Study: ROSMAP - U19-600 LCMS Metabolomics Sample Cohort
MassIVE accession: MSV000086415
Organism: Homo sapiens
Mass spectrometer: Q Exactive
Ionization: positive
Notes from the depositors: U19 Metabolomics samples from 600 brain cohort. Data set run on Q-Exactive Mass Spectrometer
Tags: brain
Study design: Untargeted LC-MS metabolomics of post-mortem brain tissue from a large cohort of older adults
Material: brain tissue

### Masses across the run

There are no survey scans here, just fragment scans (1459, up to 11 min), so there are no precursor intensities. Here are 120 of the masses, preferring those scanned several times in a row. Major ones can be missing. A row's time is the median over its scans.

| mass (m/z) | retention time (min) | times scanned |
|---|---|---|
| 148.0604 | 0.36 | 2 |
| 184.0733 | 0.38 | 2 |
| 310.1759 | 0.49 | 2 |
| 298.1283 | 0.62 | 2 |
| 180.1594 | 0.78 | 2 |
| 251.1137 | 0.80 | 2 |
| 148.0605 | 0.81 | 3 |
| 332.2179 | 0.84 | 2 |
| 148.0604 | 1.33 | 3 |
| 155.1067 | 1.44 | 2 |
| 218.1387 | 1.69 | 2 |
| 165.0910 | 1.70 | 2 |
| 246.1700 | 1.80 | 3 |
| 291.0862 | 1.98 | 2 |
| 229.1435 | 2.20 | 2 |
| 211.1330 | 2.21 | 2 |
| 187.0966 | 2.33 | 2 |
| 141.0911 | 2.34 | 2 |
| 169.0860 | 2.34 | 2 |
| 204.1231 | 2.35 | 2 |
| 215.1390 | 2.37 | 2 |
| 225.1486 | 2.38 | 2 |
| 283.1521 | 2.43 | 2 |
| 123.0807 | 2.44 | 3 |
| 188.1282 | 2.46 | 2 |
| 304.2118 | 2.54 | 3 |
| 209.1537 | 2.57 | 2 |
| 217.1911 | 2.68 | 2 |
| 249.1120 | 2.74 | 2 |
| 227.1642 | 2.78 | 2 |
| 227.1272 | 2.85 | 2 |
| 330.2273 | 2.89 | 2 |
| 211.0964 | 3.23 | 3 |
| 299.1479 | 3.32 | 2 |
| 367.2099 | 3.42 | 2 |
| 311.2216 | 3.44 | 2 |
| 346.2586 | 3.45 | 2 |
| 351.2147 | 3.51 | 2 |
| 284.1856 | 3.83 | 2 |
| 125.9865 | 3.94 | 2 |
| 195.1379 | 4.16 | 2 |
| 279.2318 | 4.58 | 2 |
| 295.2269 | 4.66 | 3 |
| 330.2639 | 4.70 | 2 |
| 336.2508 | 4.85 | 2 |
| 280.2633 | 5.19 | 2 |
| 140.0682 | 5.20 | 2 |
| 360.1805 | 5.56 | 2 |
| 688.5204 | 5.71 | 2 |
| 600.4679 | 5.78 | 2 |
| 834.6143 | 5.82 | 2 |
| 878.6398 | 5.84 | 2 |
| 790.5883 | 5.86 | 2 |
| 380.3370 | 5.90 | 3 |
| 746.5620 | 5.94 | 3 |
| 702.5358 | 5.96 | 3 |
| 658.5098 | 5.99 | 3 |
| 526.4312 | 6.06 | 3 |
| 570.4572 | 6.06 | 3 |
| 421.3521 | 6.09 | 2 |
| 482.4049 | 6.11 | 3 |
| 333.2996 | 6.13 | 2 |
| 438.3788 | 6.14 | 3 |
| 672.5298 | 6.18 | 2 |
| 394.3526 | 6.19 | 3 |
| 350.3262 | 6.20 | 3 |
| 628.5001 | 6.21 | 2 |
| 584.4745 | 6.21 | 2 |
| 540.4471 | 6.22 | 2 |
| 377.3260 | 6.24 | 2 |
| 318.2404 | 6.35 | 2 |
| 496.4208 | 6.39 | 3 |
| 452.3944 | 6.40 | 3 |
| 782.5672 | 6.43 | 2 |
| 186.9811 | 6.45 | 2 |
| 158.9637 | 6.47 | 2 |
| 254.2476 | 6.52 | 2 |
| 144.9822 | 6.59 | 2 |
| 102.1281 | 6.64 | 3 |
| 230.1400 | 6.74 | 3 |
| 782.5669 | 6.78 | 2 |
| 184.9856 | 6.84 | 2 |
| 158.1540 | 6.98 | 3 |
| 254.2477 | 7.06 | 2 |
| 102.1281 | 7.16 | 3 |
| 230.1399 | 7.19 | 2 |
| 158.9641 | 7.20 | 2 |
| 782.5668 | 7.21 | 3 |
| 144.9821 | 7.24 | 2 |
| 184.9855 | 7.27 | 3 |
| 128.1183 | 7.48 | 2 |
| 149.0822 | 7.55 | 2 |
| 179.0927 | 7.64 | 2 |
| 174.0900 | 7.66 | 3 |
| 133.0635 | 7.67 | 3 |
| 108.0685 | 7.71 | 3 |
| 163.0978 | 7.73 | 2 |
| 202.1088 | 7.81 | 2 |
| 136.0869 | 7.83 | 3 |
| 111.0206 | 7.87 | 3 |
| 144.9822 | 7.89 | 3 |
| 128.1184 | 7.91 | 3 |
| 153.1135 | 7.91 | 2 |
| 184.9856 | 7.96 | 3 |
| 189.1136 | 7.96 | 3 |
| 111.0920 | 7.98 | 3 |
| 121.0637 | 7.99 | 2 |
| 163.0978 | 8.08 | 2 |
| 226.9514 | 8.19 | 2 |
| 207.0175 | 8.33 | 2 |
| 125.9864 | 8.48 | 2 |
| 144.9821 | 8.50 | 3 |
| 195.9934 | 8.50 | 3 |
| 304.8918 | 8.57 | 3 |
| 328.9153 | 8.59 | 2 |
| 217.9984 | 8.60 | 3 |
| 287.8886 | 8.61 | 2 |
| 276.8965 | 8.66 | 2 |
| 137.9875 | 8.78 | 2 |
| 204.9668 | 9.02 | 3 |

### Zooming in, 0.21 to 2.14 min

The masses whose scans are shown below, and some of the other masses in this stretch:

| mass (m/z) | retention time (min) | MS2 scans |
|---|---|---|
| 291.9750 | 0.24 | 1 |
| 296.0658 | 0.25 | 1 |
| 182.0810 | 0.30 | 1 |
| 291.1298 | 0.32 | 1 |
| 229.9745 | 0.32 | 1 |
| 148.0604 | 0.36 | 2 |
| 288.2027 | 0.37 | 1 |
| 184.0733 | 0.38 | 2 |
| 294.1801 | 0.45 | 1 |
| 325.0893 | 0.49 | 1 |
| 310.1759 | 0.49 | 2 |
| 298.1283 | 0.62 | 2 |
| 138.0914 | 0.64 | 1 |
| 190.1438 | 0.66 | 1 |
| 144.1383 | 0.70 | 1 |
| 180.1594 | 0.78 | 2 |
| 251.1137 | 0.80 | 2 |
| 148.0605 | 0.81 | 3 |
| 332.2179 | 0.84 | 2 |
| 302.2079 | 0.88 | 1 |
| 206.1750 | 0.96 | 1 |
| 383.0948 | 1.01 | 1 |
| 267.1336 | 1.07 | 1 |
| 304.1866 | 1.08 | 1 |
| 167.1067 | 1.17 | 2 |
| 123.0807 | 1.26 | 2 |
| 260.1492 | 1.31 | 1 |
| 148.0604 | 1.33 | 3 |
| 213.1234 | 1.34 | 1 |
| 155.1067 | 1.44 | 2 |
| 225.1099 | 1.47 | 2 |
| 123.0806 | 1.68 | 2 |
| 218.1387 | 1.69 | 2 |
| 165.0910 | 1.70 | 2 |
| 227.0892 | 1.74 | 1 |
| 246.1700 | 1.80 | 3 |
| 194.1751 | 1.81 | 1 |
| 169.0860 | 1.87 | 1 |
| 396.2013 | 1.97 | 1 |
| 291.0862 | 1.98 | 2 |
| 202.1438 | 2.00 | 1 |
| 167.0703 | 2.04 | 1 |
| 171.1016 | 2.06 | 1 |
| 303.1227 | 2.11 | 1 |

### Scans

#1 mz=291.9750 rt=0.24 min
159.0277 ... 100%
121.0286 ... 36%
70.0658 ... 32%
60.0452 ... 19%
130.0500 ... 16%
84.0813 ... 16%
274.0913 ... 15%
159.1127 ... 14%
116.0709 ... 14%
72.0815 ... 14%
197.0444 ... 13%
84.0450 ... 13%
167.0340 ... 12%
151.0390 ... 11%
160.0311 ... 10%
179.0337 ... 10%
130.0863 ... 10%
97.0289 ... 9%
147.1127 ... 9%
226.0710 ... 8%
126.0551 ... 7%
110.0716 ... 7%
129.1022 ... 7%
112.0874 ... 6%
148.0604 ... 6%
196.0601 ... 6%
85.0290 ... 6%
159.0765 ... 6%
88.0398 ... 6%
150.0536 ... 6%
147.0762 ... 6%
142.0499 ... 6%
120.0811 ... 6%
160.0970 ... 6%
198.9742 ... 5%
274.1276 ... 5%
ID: Fragments with one fitting formula: 97.0289 C5H5O2+, 88.0398 C3H6NO2+, 85.0290 C4H5O2+, 84.0813 C5H10N+, 84.0450 C4H6NO+. Commonly read as 84.0813 (lysine or pipecolate immonium), though other structures fit.

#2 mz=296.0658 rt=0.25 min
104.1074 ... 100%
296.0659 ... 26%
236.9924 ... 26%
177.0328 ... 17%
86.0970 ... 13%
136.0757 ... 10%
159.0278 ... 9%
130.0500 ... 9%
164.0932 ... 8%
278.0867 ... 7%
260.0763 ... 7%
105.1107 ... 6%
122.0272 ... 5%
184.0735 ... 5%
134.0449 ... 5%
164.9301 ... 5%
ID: Likely Glycero-3-phosphocholine, C[N+](C)(C)CCOP(=O)([O-])OCC(O)CO (C8H20NO6P, [M+K]+).
Assigned peaks: m/z 86.0970 C5H12N+ | m/z 104.1074 C5H14NO+ choline | m/z 130.0500 C5H8NO3+ | m/z 136.0757 C8H10NO+ | m/z 236.9924 C5H11KO6P+ (*CCOP(=O)([O-])OCC(O)CO) | m/z 296.0659 C8H20KNO6P+ (precursor)
Possible structures for C8H20NO6P [M+K]+ (probability): Glycero-3-phosphocholine, C[N+](C)(C)CCOP(=O)([O-])OCC(O)CO: 0.86 | something else: 0.14

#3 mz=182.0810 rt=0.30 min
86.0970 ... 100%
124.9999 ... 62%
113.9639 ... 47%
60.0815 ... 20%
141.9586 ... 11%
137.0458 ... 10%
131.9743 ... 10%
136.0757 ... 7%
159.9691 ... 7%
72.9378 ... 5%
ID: Ion formula C9H12NO3+; adduct and structure open.

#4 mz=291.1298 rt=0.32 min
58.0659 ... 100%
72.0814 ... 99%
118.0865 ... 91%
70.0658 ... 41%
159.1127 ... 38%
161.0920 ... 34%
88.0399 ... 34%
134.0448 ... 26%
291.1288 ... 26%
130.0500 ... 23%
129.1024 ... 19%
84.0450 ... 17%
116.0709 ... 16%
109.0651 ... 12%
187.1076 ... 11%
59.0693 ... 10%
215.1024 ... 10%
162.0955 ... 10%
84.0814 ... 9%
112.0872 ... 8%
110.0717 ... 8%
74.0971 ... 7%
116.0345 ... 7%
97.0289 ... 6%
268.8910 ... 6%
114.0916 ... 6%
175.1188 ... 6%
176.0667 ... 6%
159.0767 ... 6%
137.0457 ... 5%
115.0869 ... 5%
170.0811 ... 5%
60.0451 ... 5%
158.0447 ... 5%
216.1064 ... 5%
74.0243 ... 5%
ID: Likely formula C10H18N4O6 ([M+H]+, ion C10H19N4O6+). Likely class: Carboxylic acids and derivatives. This scan alone may not settle the call.
Assigned peaks: m/z 58.0659 C3H8N+ | m/z 60.0451 C2H6NO+ | m/z 70.0658 C4H8N+ | m/z 72.0814 C4H10N+ | m/z 74.0243 C2H4NO2+ | m/z 74.0971 C4H12N+ | m/z 84.0450 C4H6NO+ | m/z 84.0814 C5H10N+ | m/z 88.0399 C3H6NO2+ | m/z 97.0289 C5H5O2+ | m/z 109.0651 C7H9O+ | m/z 110.0717 C5H8N3+ | m/z 112.0872 C5H10N3+ | m/z 114.0916 C6H12NO+ | m/z 115.0869 C5H11N2O+ | m/z 116.0345 C4H6NO3+ | m/z 116.0709 C5H10NO2+ | m/z 118.0865 C5H12NO2+ | m/z 129.1024 C6H13N2O+ | m/z 130.0500 C5H8NO3+ | m/z 134.0448 C4H8NO4+ | m/z 158.0447 C6H8NO4+ | m/z 159.0767 C6H11N2O3+ | m/z 159.1127 C7H15N2O2+ | m/z 161.0920 C6H13N2O3+ | m/z 170.0811 C8H12NO3+ | m/z 175.1188 C6H15N4O2+ | m/z 176.0667 C5H10N3O4+ | m/z 187.1076 C8H15N2O3+ | m/z 215.1024 C9H15N2O4+ (loss of CH4N2O2) | m/z 291.1288 C10H19N4O6+ (precursor)
Possible structures for C10H18N4O6 [M+H]+ (probability): N=C(N)NCCCC(NC(=O)CC(O)C(=O)O)C(=O)O: 0.10 | Argininosuccinic acid, N=C(NCCCC(N)C(=O)O)NC(CC(=O)O)C(=O)O: 0.05 | something else: 0.85

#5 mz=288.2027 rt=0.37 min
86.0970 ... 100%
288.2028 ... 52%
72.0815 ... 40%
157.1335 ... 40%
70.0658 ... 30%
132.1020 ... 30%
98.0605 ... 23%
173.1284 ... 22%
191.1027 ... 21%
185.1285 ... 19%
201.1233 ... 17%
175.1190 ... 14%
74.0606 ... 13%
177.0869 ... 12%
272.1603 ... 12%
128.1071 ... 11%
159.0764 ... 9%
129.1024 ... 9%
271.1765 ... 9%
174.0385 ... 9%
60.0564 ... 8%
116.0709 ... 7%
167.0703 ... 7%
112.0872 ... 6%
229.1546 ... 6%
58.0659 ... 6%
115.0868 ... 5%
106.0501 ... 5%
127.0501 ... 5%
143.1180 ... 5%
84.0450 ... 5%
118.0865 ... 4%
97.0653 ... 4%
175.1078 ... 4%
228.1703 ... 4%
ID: Best ion formula, uncertain: C12H26N5O3+. Likely class: Carboxylic acids and derivatives.
Assigned peaks: m/z 58.0659 C3H8N+ | m/z 70.0658 C4H8N+ | m/z 72.0815 C4H10N+ | m/z 74.0606 C3H8NO+ | m/z 84.0450 C4H6NO+ | m/z 86.0970 C5H12N+ | m/z 97.0653 C6H9O+ | m/z 98.0605 C5H8NO+ | m/z 106.0501 C3H8NO3+ | m/z 112.0872 C5H10N3+ | m/z 115.0868 C5H11N2O+ | m/z 116.0709 C5H10NO2+ | m/z 118.0865 C5H12NO2+ | m/z 127.0501 C5H7N2O2+ | m/z 128.1071 C7H14NO+ | m/z 129.1024 C6H13N2O+ | m/z 132.1020 C6H14NO2+ | m/z 143.1180 C7H15N2O+ | m/z 157.1335 C8H17N2O+ | m/z 159.0764 C6H11N2O3+ | m/z 173.1284 C8H17N2O2+ | m/z 175.1078 C7H15N2O3+ | m/z 175.1190 C6H15N4O2+ | m/z 185.1285 C9H17N2O2+ | m/z 201.1233 C9H17N2O3+ (loss of C3H9N3) | m/z 228.1703 C11H22N3O2+ (loss of CH4N2O) | m/z 229.1546 C11H21N2O3+ (loss of CH5N3) | m/z 271.1765 C12H23N4O3+ (loss of NH3) | m/z 288.2028 C12H26N5O3+ (precursor)

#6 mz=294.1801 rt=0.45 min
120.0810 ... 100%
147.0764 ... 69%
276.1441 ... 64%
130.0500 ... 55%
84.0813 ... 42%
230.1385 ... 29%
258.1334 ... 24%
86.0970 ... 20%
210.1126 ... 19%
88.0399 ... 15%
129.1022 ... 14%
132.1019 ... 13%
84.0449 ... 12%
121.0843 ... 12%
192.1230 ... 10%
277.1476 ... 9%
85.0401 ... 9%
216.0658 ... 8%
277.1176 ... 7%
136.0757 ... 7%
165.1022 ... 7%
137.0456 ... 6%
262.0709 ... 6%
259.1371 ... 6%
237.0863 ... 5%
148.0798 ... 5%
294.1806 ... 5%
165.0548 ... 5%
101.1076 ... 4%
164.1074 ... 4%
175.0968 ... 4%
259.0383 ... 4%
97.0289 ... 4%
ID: Fragments with one fitting formula: 165.1022 C9H13N2O+, 147.0764 C5H11N2O3+, 136.0757 C8H10NO+, 132.1019 C6H14NO2+, 130.0500 C5H8NO3+, 129.1022 C6H13N2O+, 120.0810 C8H10N+, 88.0399 C3H6NO2+, 86.0970 C5H12N+, 85.0401 C3H5N2O+, 84.0813 C5H10N+, 84.0449 C4H6NO+. Commonly read as 120.0810 (phenylalanine immonium), 86.0970 (leucine or isoleucine immonium), 84.0813 (lysine or pipecolate immonium), though other structures fit.

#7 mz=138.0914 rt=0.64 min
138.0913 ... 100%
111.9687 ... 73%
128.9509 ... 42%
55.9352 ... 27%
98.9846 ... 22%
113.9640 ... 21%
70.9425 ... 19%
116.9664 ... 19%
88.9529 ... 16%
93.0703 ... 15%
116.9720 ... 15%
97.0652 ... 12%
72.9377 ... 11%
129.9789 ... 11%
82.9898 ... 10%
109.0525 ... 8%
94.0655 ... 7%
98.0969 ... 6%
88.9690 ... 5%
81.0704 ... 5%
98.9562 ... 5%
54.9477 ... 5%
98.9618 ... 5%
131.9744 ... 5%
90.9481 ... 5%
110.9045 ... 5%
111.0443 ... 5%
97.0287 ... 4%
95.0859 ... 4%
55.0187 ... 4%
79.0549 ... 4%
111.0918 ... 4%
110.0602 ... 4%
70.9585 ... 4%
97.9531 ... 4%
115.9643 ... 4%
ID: Best ion formula, uncertain: C8H12NO+. Another ion of the same compound would help confirm this. Some main peaks are unassigned, so the spectrum may be mixed.

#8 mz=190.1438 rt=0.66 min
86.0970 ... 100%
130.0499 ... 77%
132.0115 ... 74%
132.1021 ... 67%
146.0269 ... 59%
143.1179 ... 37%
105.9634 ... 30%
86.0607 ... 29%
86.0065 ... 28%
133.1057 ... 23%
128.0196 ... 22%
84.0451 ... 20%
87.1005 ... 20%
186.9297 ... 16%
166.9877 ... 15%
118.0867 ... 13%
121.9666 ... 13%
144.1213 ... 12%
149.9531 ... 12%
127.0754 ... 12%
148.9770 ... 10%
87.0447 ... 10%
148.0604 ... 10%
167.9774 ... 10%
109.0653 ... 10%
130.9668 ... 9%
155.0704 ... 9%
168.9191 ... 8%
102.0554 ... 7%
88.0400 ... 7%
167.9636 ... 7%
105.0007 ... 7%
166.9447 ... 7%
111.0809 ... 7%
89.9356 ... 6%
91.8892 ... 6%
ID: Likely formula C9H19NO3 ([M+H]+, ion C9H20NO3+). Some main peaks are unassigned, so the spectrum may be mixed.

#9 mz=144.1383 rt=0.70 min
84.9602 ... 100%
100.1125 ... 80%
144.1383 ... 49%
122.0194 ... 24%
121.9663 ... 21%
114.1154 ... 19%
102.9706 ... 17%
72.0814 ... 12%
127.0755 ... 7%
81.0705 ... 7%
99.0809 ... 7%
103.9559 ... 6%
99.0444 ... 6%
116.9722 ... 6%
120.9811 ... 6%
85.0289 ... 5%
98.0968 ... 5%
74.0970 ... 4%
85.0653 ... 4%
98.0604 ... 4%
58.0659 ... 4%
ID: Ion formula C8H18NO+; adduct and structure open. Some main peaks are unassigned, so the spectrum may be mixed.

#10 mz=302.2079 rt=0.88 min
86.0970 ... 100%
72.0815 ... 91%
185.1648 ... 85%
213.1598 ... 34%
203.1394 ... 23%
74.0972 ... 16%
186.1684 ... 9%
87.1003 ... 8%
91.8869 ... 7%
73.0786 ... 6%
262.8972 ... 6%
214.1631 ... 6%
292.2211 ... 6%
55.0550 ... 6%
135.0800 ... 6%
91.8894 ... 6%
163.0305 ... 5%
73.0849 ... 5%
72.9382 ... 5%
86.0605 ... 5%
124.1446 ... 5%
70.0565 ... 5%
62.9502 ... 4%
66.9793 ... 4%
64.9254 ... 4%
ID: [M+H]+ of C14H27N3O4; a weak lead is Ile-Val-Ala, CCC(C)C(N)C(=O)NC(C(=O)NC(C)C(=O)O)C(C)C or something close to it.
Assigned peaks: m/z 55.0550 C4H7+ | m/z 72.0815 C4H10N+ | m/z 74.0972 C4H12N+ | m/z 86.0605 C4H8NO+ | m/z 86.0970 C5H12N+ | m/z 135.0800 C9H11O+ | m/z 185.1648 C10H21N2O+ | m/z 203.1394 C9H19N2O3+ (loss of C5H9NO) | m/z 213.1598 C11H21N2O2+ (loss of C3H7NO2)
Possible structures for C14H27N3O4 [M+H]+ (probability): Ile-Val-Ala, CCC(C)C(N)C(=O)NC(C(=O)NC(C)C(=O)O)C(C)C: 0.24 | Val-Ile-Ala, CCC(C)C(NC(=O)C(N)C(C)C)C(=O)NC(C)C(=O)O: 0.04 | Leu-Val-Ala, CC(C)CC(N)C(=O)NC(C(=O)NC(C)C(=O)O)C(C)C: 0.03 | something else: 0.69

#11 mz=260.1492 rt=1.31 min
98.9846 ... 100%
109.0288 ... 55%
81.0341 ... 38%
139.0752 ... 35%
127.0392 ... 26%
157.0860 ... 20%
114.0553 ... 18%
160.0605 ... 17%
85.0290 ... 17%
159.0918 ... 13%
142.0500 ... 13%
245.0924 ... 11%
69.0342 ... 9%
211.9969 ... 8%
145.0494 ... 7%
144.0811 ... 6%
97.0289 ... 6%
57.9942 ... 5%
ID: Best ion formula, uncertain: C12H22NO5+.
Assigned peaks: m/z 69.0342 C4H5O+ | m/z 81.0341 C5H5O+ | m/z 85.0290 C4H5O2+ | m/z 97.0289 C5H5O2+ | m/z 109.0288 C6H5O2+ | m/z 127.0392 C6H7O3+ | m/z 139.0752 C8H11O2+ | m/z 145.0494 C6H9O4+ | m/z 157.0860 C8H13O3+ | m/z 160.0605 C6H10NO4+

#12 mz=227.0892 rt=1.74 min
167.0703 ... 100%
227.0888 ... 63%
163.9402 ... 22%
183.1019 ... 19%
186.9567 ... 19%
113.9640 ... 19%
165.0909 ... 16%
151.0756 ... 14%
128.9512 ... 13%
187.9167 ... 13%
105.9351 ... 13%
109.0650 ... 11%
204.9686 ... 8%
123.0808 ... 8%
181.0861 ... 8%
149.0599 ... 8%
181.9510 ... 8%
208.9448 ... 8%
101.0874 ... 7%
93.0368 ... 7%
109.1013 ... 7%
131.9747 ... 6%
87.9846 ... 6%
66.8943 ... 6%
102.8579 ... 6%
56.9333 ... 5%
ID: Ion formula C9H16NaO5+; adduct and structure open. Another ion of the same compound would help confirm this.

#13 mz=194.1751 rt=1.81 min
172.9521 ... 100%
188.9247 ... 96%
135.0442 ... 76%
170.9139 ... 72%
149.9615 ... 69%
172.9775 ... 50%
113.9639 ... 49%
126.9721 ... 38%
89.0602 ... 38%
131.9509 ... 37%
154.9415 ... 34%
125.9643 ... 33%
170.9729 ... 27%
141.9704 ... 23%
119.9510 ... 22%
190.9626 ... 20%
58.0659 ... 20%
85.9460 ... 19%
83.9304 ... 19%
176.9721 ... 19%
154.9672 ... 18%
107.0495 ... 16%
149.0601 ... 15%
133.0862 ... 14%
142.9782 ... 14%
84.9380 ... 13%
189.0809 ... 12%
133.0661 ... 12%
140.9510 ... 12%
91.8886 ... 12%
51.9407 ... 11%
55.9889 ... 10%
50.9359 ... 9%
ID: Reads as inorganic or metal-containing ion.

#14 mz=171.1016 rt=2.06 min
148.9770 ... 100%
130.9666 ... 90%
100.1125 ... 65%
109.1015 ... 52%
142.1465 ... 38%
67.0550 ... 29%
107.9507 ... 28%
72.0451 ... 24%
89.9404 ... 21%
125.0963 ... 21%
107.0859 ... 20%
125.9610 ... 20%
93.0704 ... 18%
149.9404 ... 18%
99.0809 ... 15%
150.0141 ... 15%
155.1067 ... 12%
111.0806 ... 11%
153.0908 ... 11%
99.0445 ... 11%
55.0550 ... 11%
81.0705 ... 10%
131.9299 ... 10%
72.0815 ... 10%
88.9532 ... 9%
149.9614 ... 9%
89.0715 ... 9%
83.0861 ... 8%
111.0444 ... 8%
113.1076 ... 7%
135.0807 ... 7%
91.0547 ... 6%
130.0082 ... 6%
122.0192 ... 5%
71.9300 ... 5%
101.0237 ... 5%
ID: Likely formula C9H14O3 ([M+H]+, ion C9H15O3+). Some main peaks are unassigned, so the spectrum may be mixed.

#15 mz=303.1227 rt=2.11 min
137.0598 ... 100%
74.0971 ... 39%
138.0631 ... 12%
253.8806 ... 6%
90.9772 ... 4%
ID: Likely formula C17H18O5 ([M+H]+, ion C17H19O5+).
Assigned peaks: m/z 137.0598 C8H9O2+

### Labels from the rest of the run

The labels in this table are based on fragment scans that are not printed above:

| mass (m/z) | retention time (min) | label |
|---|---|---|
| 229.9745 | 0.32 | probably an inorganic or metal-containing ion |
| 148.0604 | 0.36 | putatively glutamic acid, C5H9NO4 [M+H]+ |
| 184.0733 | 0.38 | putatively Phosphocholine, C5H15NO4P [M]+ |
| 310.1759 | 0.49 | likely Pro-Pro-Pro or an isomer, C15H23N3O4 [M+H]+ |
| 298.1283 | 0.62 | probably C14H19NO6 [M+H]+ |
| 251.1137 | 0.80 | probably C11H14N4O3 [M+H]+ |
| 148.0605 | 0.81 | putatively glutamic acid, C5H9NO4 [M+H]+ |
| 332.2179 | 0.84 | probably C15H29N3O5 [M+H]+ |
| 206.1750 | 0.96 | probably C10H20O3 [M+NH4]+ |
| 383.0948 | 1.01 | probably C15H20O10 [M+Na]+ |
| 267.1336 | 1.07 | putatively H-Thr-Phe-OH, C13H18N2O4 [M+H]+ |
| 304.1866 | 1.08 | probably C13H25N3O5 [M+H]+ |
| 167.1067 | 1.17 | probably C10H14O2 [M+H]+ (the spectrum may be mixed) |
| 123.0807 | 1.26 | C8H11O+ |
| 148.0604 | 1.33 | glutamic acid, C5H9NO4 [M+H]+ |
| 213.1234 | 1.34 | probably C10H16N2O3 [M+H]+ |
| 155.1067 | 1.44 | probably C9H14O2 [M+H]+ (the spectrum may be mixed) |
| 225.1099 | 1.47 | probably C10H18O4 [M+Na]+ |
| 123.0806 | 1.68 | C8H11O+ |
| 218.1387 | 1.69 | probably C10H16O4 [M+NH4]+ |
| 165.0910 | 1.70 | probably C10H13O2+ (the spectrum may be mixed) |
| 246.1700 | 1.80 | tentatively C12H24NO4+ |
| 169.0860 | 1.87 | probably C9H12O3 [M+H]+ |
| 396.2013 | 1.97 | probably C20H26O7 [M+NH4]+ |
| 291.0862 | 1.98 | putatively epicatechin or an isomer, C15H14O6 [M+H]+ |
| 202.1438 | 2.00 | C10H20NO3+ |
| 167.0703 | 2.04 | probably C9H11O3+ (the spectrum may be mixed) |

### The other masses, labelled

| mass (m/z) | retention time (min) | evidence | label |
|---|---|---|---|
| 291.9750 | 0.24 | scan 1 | unassigned |
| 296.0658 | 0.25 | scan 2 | likely Glycero-3-phosphocholine, C8H20NO6P [M+K]+ |
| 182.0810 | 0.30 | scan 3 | probably C9H12NO3+ |
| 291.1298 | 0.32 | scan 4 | probably C10H18N4O6 [M+H]+ |
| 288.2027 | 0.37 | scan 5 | tentatively C12H26N5O3+ |
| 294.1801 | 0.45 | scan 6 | unassigned |
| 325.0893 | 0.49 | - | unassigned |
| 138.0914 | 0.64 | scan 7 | tentatively C8H12NO+ (the spectrum may be mixed) |
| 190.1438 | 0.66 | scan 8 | probably C9H19NO3 [M+H]+ (the spectrum may be mixed) |
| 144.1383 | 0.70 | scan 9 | probably C8H18NO+ (the spectrum may be mixed) |
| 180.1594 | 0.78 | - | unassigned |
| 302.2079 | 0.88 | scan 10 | tentatively Ile-Val-Ala or an isomer, C14H27N3O4 [M+H]+ |
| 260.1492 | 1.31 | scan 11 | tentatively C12H22NO5+ |
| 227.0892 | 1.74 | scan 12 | probably C9H16NaO5+ |
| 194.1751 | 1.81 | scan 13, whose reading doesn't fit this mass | unassigned |
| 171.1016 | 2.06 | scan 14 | probably C9H14O3 [M+H]+ (the spectrum may be mixed) |
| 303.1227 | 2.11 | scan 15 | probably C17H18O5 [M+H]+ |